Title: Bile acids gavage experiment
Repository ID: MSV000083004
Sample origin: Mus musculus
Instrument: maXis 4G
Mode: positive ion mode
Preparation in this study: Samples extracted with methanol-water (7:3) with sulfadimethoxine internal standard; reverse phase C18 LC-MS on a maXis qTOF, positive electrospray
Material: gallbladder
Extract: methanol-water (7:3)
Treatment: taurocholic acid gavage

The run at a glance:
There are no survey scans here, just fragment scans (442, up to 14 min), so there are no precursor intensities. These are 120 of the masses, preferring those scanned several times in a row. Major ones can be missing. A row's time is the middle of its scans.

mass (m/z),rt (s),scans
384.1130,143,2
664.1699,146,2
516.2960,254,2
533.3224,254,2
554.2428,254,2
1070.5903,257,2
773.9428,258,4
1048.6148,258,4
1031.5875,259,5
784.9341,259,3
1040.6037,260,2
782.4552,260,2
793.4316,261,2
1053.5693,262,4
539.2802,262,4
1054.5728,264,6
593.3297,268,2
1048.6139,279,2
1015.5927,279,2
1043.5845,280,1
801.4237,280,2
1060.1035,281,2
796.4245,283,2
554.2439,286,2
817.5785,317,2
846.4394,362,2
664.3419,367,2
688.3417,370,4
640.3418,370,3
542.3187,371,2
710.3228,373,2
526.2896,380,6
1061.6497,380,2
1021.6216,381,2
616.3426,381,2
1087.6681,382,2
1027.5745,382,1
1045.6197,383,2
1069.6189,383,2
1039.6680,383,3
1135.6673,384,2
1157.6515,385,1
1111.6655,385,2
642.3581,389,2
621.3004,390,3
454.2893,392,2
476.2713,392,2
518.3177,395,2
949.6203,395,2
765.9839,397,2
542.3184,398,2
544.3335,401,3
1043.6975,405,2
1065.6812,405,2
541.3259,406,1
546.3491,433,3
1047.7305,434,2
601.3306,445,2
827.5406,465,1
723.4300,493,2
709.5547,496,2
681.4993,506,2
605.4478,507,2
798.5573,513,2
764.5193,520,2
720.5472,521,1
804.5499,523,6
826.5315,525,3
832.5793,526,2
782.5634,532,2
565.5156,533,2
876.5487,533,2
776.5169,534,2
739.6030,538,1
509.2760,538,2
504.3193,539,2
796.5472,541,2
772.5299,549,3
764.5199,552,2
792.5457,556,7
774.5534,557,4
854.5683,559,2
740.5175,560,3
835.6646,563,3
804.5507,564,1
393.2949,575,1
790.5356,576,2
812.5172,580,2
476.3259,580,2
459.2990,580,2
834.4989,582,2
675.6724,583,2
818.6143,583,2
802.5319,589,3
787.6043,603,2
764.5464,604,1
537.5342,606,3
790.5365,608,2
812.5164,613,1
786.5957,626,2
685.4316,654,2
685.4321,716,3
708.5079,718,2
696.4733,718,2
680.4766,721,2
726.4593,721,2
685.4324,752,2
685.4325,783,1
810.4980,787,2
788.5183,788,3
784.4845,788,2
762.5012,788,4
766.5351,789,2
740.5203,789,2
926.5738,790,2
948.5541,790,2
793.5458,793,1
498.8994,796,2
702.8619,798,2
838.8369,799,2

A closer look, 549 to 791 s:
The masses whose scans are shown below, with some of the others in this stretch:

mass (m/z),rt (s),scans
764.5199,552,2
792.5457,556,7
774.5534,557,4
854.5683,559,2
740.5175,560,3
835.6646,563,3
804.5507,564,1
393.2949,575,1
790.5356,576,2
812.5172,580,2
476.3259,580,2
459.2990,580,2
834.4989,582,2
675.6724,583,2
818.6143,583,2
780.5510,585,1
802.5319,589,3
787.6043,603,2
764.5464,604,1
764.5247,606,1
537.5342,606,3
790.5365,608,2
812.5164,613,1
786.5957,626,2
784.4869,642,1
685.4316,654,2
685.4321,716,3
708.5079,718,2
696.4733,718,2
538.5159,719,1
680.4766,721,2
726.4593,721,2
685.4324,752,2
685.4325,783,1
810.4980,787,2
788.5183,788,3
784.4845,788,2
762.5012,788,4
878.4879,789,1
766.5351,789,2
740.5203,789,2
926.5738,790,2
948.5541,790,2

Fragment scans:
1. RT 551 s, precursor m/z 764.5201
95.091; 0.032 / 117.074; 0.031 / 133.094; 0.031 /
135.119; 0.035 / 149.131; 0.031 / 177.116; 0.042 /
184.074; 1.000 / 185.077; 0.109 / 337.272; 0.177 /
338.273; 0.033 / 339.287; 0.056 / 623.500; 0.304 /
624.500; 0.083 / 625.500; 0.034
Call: The ion is C43H75NO8P+. (p = 0.99). Likely class: Glycerophospholipids.
Peak formulas, by exact mass:
  m/z 339.287 C21H39O3+
  m/z 337.272 C21H37O3+
  m/z 184.074 C5H15NO4P+

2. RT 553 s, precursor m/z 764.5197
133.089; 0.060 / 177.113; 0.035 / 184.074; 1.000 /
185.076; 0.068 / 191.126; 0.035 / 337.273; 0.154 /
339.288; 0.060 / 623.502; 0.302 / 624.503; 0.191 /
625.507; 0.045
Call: The ion is C43H75NO8P+. (p = 1.00). Likely class: Glycerophospholipids.
Peak formulas, by exact mass:
  m/z 624.503 C40H66NO4+
  m/z 339.288 C21H39O3+
  m/z 337.273 C21H37O3+
  m/z 184.074 C5H15NO4P+

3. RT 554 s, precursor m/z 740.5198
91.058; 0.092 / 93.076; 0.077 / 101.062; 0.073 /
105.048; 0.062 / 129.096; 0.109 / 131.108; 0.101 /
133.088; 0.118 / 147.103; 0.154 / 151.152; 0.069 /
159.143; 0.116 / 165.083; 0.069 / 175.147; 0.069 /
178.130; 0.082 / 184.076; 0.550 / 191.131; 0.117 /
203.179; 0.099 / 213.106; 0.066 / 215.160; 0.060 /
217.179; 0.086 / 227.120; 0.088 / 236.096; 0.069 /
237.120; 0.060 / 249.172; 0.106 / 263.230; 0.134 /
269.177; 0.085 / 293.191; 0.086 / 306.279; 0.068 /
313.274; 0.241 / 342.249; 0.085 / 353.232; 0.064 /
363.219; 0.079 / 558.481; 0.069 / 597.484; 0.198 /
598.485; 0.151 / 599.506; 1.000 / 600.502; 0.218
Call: The ion is C41H75NO8P+. (p = 0.98). Likely class: Glycerophospholipids.
Peak formulas, by exact mass:
  m/z 600.502 C38H66NO4+
  m/z 599.506 C39H67O4+
  m/z 353.232 C20H33O5+
  m/z 313.274 C19H37O3+
  m/z 306.279 C20H36NO+
  m/z 293.191 C21H25O+
  m/z 269.177 C15H25O4+
  m/z 249.172 C15H23NO2+•
  m/z 217.179 C12H25O3+
  m/z 203.179 C15H23+
  m/z 191.131 C12H17NO+•
  m/z 184.076 C12H10NO+
  m/z 147.103 C7H15O3+
  m/z 131.108 C7H15O2+

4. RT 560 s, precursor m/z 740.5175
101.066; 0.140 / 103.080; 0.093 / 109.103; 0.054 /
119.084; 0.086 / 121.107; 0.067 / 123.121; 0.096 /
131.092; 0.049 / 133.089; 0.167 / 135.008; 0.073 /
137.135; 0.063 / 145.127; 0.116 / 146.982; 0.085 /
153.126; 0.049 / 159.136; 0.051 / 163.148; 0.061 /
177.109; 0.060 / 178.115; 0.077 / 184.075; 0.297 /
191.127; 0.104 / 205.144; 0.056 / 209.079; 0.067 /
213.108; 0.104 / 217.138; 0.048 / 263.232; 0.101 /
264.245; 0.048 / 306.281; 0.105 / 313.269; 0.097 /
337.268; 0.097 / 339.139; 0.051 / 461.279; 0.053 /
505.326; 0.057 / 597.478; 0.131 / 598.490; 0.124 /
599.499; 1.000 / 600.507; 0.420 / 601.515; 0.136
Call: The ion is C41H75NO8P+. (p = 0.99). Likely class: Glycerophospholipids.
Peak formulas, by exact mass:
  m/z 306.281 C20H36NO+
  m/z 205.144 C10H21O4+
  m/z 191.127 C9H19O4+
  m/z 184.075 C5H15NO4P+
  m/z 163.148 C12H19+

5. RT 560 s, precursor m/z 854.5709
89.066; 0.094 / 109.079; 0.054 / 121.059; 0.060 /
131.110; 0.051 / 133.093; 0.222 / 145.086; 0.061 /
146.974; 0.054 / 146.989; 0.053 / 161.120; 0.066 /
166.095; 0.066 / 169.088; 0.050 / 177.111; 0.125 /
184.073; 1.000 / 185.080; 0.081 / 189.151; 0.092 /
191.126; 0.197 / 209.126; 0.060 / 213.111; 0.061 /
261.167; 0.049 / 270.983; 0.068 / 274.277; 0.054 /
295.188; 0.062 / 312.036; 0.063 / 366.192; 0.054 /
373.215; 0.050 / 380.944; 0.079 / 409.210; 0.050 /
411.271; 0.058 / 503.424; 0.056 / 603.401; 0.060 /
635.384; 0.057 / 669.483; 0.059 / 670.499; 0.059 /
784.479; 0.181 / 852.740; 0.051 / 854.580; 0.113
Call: Best ion formula, uncertain: C50H81NO8P+. This scan alone may not settle the call. (p = 0.73).
Peak formulas, by exact mass:
  m/z 854.580 C50H81NO8P+ precursor
  m/z 669.483 C38H70O7P+
  m/z 411.271 C30H35O+
  m/z 213.111 C11H17O4+
  m/z 185.080 C9H13O4+
  m/z 184.073 C5H15NO4P+
  m/z 145.086 C7H13O3+

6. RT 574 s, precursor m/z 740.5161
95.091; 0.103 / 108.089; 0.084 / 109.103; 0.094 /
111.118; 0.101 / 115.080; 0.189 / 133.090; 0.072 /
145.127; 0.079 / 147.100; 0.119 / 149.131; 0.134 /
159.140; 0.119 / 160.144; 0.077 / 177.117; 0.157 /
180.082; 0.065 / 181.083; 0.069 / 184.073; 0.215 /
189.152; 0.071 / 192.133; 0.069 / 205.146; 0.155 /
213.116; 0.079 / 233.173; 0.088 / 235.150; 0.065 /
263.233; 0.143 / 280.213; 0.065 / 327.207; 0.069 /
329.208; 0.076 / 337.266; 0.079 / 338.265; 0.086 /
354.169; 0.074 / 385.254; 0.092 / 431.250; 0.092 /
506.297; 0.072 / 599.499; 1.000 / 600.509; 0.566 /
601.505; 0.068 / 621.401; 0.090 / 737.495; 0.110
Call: The ion is C41H75NO8P+. (p = 0.99). Likely class: Glycerophospholipids.
Peak formulas, by exact mass:
  m/z 600.509 C35H71NO4P+
  m/z 385.254 C28H33O+
  m/z 329.208 C14H34O6P+
  m/z 327.207 C18H32O3P+
  m/z 280.213 C13H30NO5+
  m/z 235.150 C18H19+
  m/z 205.146 C13H19NO+•
  m/z 184.073 C5H15NO4P+
  m/z 180.082 C13H10N+

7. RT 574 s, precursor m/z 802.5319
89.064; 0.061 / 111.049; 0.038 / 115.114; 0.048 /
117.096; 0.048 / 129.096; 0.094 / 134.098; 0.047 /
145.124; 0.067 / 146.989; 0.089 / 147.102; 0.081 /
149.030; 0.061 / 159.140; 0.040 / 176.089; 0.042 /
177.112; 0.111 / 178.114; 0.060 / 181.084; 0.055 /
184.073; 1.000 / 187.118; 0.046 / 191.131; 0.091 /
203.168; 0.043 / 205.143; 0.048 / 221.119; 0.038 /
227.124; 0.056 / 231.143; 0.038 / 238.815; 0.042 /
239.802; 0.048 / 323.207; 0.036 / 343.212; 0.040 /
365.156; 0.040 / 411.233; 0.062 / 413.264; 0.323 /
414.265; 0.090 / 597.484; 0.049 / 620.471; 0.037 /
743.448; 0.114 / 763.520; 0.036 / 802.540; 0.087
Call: Lipid: PC 38:8 (C46H76NO8P, [M+H]+).
Peak formulas, by exact mass:
  m/z 802.540 C46H77NO8P+ precursor
  m/z 205.143 C10H21O4+
  m/z 184.073 C5H15NO4P+
  m/z 147.102 C7H15O3+
  m/z 134.098 C9H12N+

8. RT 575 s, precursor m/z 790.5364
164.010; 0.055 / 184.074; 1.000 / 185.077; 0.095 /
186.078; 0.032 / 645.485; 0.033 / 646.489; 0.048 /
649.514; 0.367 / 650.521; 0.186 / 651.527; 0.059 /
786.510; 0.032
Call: The ion is C45H77NO8P+. (p = 1.00). Likely class: Glycerophospholipids.
Peak formulas, by exact mass:
  m/z 184.074 C5H15NO4P+
  m/z 164.010 C4H7NO4P+

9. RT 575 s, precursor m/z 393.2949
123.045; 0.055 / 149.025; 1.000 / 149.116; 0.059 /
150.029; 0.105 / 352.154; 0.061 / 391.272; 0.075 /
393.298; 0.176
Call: Best ion formula, uncertain: C22H42NaO4+. This scan alone may not settle the call. Some main peaks are unassigned, so the spectrum may be mixed.

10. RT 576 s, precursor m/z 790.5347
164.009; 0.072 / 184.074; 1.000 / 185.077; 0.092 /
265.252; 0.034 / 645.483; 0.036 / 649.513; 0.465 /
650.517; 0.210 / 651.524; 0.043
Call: The ion is C45H77NO8P+. (p = 1.00). Likely class: Glycerophospholipids.
Peak formulas, by exact mass:
  m/z 184.074 C5H15NO4P+

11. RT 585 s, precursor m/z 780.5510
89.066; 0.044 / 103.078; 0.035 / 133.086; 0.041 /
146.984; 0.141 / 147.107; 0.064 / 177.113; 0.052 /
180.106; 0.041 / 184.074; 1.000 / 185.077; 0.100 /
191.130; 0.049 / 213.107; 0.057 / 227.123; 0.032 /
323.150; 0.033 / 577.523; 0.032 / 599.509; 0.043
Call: Likely the lipid PC 36:5 (C44H78NO8P, [M+H]+). (p = 0.82).
Peak formulas, by exact mass:
  m/z 184.074 C5H15NO4P+
  m/z 146.984 C4H4O4P+

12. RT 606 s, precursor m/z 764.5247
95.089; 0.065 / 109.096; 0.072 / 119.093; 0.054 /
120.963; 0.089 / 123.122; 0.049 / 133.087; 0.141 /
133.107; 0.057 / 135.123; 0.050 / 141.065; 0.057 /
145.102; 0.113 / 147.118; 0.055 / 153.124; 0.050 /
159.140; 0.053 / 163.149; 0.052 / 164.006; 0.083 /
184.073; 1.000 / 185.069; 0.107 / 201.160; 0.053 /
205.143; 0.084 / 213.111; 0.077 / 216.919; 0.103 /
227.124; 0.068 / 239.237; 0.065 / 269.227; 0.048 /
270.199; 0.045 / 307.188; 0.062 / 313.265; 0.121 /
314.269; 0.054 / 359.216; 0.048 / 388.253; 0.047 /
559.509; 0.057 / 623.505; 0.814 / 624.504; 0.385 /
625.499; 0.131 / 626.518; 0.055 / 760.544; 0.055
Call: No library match. No confident formula. Fragments with one fitting formula: 163.149 C12H19+, 147.118 C11H15+, 145.102 C11H13+.

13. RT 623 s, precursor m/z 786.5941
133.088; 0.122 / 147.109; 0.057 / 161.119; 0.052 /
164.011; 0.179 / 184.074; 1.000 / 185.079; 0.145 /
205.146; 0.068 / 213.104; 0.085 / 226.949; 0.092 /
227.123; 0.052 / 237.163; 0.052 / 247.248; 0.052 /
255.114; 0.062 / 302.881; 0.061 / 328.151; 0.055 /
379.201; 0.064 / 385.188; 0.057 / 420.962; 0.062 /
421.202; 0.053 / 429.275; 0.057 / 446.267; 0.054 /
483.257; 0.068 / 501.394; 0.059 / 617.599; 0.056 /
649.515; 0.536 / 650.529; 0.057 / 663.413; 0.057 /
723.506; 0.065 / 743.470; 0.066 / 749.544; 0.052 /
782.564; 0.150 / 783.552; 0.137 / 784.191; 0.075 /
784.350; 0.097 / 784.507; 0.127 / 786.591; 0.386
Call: phosphatidylcholine; PC 36:2; C44H84NO8P; [M+H]+.
Peak formulas, by exact mass:
  m/z 650.529 C39H73NO4P+
  m/z 649.515 C36H74O7P+
  m/z 617.599 C38H82O3P+
  m/z 446.267 C22H41NO6P+
  m/z 328.151 C12H27NO7P+
  m/z 255.114 C13H20O3P+
  m/z 184.074 C5H15NO4P+
  m/z 164.011 C4H7NO4P+

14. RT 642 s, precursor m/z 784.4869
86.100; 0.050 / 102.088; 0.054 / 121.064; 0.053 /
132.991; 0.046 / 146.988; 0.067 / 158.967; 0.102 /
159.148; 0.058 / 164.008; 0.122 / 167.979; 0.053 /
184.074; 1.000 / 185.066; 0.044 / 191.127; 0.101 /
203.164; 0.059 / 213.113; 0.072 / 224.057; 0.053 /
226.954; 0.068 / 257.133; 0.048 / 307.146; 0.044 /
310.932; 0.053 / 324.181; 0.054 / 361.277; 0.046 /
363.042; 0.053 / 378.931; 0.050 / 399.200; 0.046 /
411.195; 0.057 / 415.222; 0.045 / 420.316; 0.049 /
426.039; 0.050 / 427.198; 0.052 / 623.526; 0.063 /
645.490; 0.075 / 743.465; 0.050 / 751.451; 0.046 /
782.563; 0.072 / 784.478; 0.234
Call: Level 4: C45H71NO8P+.
Peak formulas, by exact mass:
  m/z 743.465 C43H68O8P+ loss of C2H3N
  m/z 645.490 C43H65O4+
  m/z 324.181 C17H26NO5+
  m/z 307.146 C17H24O3P+
  m/z 257.133 C20H17+
  m/z 224.057 C10H10NO5+
  m/z 213.113 C11H17O4+
  m/z 203.164 C11H23O3+
  m/z 191.127 C9H19O4+
  m/z 184.074 C5H15NO4P+

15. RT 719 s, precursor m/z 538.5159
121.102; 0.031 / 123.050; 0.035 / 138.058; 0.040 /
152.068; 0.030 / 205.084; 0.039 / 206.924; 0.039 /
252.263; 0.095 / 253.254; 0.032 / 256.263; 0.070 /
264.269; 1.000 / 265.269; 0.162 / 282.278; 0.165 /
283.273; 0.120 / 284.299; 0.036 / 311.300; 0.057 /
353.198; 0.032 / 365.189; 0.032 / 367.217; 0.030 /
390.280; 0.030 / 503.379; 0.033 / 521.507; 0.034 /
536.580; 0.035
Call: Level 3: Cer 18:1;O2/16:0 | C34H67NO3 | [M+H]+.
Peak formulas, by exact mass:
  m/z 282.278 C18H36NO+
  m/z 264.269 C18H34N+
  m/z 256.263 C16H34NO+

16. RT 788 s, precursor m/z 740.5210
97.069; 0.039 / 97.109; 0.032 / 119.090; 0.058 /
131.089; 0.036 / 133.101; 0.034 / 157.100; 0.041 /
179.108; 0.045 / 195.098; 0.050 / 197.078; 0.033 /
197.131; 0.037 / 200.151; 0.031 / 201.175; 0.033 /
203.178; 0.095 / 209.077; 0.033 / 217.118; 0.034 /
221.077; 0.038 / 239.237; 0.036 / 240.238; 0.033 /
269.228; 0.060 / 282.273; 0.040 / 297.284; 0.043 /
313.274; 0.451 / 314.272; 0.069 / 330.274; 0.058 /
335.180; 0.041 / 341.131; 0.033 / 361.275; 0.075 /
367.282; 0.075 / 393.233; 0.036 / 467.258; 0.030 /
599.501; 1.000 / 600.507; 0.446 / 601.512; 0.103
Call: Lipid: PE 36:4 (C41H74NO8P, [M+H]+). Sum composition; the individual chains are not resolved.
Peak formulas, by exact mass:
  m/z 599.501 C39H67O4+
  m/z 361.275 C23H37O3+
  m/z 314.272 C18H36NO3+
  m/z 313.274 C19H37O3+
  m/z 269.228 C20H29+
  m/z 179.108 C11H15O2+
  m/z 157.100 C12H13+

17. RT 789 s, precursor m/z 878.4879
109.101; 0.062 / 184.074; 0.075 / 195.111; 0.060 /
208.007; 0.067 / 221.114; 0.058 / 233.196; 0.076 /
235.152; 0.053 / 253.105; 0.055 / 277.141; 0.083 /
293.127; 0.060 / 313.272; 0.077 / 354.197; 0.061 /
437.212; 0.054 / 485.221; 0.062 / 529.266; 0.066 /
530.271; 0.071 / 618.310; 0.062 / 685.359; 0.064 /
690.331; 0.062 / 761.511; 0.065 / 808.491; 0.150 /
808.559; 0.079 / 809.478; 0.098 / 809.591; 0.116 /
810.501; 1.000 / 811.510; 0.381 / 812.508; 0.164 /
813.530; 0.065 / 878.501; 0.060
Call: Tentatively the lipid PS 42:10 (C48H74NO10P, [M+Na]+). This scan alone may not settle the call. (p = 0.70).
Peak formulas, by exact mass:
  m/z 878.501 C48H74NNaO10P+ precursor
  m/z 811.510 C47H74NO8P+•
  m/z 313.272 C19H37O3+
  m/z 277.141 C14H22NaO4+
  m/z 253.105 C11H18NaO5+
  m/z 221.114 C11H18NaO3+
  m/z 109.101 C8H13+

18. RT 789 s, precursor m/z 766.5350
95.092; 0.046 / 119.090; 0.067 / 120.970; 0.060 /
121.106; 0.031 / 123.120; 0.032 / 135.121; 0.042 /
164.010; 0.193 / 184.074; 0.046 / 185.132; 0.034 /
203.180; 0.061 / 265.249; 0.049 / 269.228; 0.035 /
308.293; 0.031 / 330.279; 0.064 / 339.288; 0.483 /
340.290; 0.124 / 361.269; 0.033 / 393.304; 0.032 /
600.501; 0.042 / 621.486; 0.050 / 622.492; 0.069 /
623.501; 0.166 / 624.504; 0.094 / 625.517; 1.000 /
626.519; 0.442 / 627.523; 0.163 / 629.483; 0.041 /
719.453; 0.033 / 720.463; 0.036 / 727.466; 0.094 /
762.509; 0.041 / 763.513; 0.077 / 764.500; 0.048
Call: PE 38:5, C43H76NO8P, [M+H]+; phosphatidylethanolamine by its class-specific fragments.
Peak formulas, by exact mass:
  m/z 600.501 C38H66NO4+
  m/z 339.288 C21H39O3+
  m/z 330.279 C22H36NO+
  m/z 203.180 C15H23+
  m/z 120.970 C2H2O4P+

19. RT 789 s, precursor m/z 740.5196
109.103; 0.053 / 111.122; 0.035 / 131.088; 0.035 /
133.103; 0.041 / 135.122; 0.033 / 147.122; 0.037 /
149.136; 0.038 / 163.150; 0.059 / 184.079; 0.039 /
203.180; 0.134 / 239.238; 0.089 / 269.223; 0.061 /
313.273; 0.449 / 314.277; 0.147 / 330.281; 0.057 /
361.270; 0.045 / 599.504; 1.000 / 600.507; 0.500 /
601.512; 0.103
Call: [M+H]+ of PE 36:4, C41H74NO8P (rule-based lipid annotation).
Peak formulas, by exact mass:
  m/z 599.504 C39H67O4+
  m/z 330.281 C22H36NO+
  m/z 313.273 C19H37O3+
  m/z 239.238 C16H31O+
  m/z 203.180 C15H23+
  m/z 163.150 C12H19+

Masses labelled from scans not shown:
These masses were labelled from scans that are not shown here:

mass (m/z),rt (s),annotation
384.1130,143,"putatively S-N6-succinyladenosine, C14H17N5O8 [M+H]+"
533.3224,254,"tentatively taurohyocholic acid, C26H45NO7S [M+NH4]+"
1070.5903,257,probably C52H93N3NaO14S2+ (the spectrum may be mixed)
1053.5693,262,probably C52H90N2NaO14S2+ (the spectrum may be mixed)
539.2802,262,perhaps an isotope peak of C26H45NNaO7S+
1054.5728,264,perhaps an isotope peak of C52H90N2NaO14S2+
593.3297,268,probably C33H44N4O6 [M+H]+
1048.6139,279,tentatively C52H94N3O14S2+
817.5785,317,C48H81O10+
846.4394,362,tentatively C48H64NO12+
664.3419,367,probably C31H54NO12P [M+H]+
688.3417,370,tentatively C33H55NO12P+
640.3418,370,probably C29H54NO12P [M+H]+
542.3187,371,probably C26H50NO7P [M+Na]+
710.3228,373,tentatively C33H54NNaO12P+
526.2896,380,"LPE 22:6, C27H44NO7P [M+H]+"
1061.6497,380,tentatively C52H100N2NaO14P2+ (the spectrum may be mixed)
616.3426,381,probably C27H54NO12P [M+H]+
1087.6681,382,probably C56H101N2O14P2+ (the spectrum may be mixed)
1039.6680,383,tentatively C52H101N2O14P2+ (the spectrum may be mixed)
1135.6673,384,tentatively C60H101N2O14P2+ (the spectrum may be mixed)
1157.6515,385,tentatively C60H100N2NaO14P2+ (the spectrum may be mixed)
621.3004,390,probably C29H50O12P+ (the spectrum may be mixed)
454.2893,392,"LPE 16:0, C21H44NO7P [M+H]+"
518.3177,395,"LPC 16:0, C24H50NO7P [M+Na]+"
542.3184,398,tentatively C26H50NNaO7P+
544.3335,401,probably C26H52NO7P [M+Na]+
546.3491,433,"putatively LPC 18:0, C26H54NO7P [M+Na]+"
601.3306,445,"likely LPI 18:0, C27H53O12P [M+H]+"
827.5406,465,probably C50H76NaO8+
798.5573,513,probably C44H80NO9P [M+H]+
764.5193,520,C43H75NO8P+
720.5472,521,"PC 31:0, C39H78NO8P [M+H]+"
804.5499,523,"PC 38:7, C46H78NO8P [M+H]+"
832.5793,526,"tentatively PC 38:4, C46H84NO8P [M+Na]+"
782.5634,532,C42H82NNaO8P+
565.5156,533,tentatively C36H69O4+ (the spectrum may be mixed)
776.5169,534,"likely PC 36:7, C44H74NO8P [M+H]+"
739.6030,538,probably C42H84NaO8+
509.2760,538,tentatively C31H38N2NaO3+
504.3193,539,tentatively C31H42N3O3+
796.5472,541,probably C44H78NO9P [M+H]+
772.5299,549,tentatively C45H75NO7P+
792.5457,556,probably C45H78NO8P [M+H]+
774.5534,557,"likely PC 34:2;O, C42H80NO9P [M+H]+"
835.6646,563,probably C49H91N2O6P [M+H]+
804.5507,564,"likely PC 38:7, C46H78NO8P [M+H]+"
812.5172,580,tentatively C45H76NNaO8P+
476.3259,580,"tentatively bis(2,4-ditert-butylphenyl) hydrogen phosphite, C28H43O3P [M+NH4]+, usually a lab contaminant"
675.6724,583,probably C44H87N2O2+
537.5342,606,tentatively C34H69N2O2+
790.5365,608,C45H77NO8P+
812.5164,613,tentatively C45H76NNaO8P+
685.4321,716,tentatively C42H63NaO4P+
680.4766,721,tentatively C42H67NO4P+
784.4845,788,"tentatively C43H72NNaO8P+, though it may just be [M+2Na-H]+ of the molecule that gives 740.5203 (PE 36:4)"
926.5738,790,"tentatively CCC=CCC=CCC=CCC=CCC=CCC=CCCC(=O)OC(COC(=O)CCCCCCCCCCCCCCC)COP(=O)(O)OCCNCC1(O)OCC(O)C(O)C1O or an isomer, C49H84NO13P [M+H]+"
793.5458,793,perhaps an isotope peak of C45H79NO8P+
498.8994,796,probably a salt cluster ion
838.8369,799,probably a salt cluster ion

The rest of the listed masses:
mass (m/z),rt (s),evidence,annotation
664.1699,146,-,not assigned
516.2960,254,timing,probably [M+H]+ of the molecule that gives 533.3224 (tentatively taurohyocholic acid)
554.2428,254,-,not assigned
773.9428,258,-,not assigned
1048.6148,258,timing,probably [2M+NH4]+ of the molecule that gives 533.3224 (tentatively taurohyocholic acid)
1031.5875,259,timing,probably [2M+H]+ of the molecule that gives 533.3224 (tentatively taurohyocholic acid)
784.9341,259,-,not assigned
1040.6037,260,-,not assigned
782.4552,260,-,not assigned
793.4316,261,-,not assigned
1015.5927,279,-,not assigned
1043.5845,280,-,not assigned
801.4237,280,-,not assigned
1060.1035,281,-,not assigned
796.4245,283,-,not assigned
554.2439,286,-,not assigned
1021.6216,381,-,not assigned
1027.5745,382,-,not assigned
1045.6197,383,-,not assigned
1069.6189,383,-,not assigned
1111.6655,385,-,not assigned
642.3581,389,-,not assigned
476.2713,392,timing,probably [M+Na]+ of the molecule that gives 454.2893 (LPE 16:0)
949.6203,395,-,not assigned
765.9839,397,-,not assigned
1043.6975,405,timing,probably [2M+H]+ of the molecule that gives 544.3335 (C26H52NO7P)
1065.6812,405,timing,probably [2M+Na]+ of the molecule that gives 544.3335 (C26H52NO7P)
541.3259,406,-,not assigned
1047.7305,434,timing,probably [2M+H]+ of the molecule that gives 546.3491 (putatively LPC 18:0)
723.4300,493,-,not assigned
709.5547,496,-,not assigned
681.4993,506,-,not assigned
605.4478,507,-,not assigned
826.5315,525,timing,probably [M+Na]+ of the molecule that gives 804.5499 (PC 38:7)
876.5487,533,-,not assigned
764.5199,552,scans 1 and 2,C43H75NO8P+
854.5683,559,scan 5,tentatively C50H81NO8P+
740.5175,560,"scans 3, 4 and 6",C41H75NO8P+
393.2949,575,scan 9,tentatively C22H42NaO4+ (the spectrum may be mixed)
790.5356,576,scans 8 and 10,C45H77NO8P+
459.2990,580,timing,"probably [M+H]+ of the molecule that gives 476.3259 (C28H43O3P), usually a lab contaminant"
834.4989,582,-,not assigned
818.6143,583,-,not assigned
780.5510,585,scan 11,"likely PC 36:5, C44H78NO8P [M+H]+"
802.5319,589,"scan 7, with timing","PC 38:8, C46H76NO8P [M+H]+, though it may just be [M+Na]+ of the molecule that gives 780.5510 (likely PC 36:5)"
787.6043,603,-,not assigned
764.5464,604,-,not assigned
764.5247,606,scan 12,not assigned
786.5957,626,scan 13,"PC 36:2, C44H84NO8P [M+H]+"
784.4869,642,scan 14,C45H71NO8P+
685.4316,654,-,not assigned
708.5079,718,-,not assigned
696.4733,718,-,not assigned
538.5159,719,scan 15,"Cer 18:1;O2/16:0, C34H67NO3 [M+H]+"
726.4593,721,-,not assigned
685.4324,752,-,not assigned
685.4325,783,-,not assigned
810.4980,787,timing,probably [M+2Na-H]+ of the molecule that gives 766.5351 (PE 38:5)
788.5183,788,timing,probably [M+Na]+ of the molecule that gives 766.5351 (PE 38:5)
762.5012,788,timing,probably [M+Na]+ of the molecule that gives 740.5203 (PE 36:4)
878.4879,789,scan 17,"tentatively PS 42:10, C48H74NO10P [M+Na]+"
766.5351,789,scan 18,"PE 38:5, C43H76NO8P [M+H]+"
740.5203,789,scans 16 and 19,"PE 36:4, C41H74NO8P [M+H]+"
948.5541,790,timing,probably [M+Na]+ of the molecule that gives 926.5738 (C49H84NO13P)
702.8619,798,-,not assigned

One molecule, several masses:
- At 254 s, 4 masses probably come from one molecule, tentatively taurohyocholic acid (C26H45NO7S): 533.3224 [M+NH4]+, 516.2960 [M+H]+, 1031.5875 [2M+H]+ and 1048.6148 [2M+NH4]+.
- At 392 s, 2 masses probably come from one molecule, LPE 16:0 (C21H44NO7P): 454.2893 [M+H]+ and 476.2713 [M+Na]+.
- At 401 s, 3 masses probably come from one molecule, C26H52NO7P: 544.3335 [M+Na]+, 1043.6975 [2M+H]+ and 1065.6812 [2M+Na]+.
- At 433 s, 2 masses probably come from one molecule, putatively LPC 18:0 (C26H54NO7P): 546.3491 [M+Na]+ and 1047.7305 [2M+H]+.
- At 523 s, 2 masses probably come from one molecule, PC 38:7 (C46H78NO8P): 804.5499 [M+H]+ and 826.5315 [M+Na]+.
- At 580 s, 2 masses probably come from one molecule, tentatively bis(2,4-ditert-butylphenyl) hydrogen phosphite (C28H43O3P), usually a lab contaminant: 476.3259 [M+NH4]+ and 459.2990 [M+H]+.
- At 789 s, 3 masses probably come from one molecule, PE 38:5 (C43H76NO8P): 766.5351 [M+H]+, 788.5183 [M+Na]+ and 810.4980 [M+2Na-H]+.
- At 789 s, 2 masses probably come from one molecule, PE 36:4 (C41H74NO8P): 740.5203 [M+H]+ and 762.5012 [M+Na]+.
- At 790 s, 2 masses probably come from one molecule, tentatively CCC=CCC=CCC=CCC=CCC=CCC=CCCC(=O)OC(COC(=O)CCCCCCCCCCCCCCC)COP(=O)(O)OCCNCC1(O)OCC(O)C(O)C1O or an isomer (C49H84NO13P): 926.5738 [M+H]+ and 948.5541 [M+Na]+.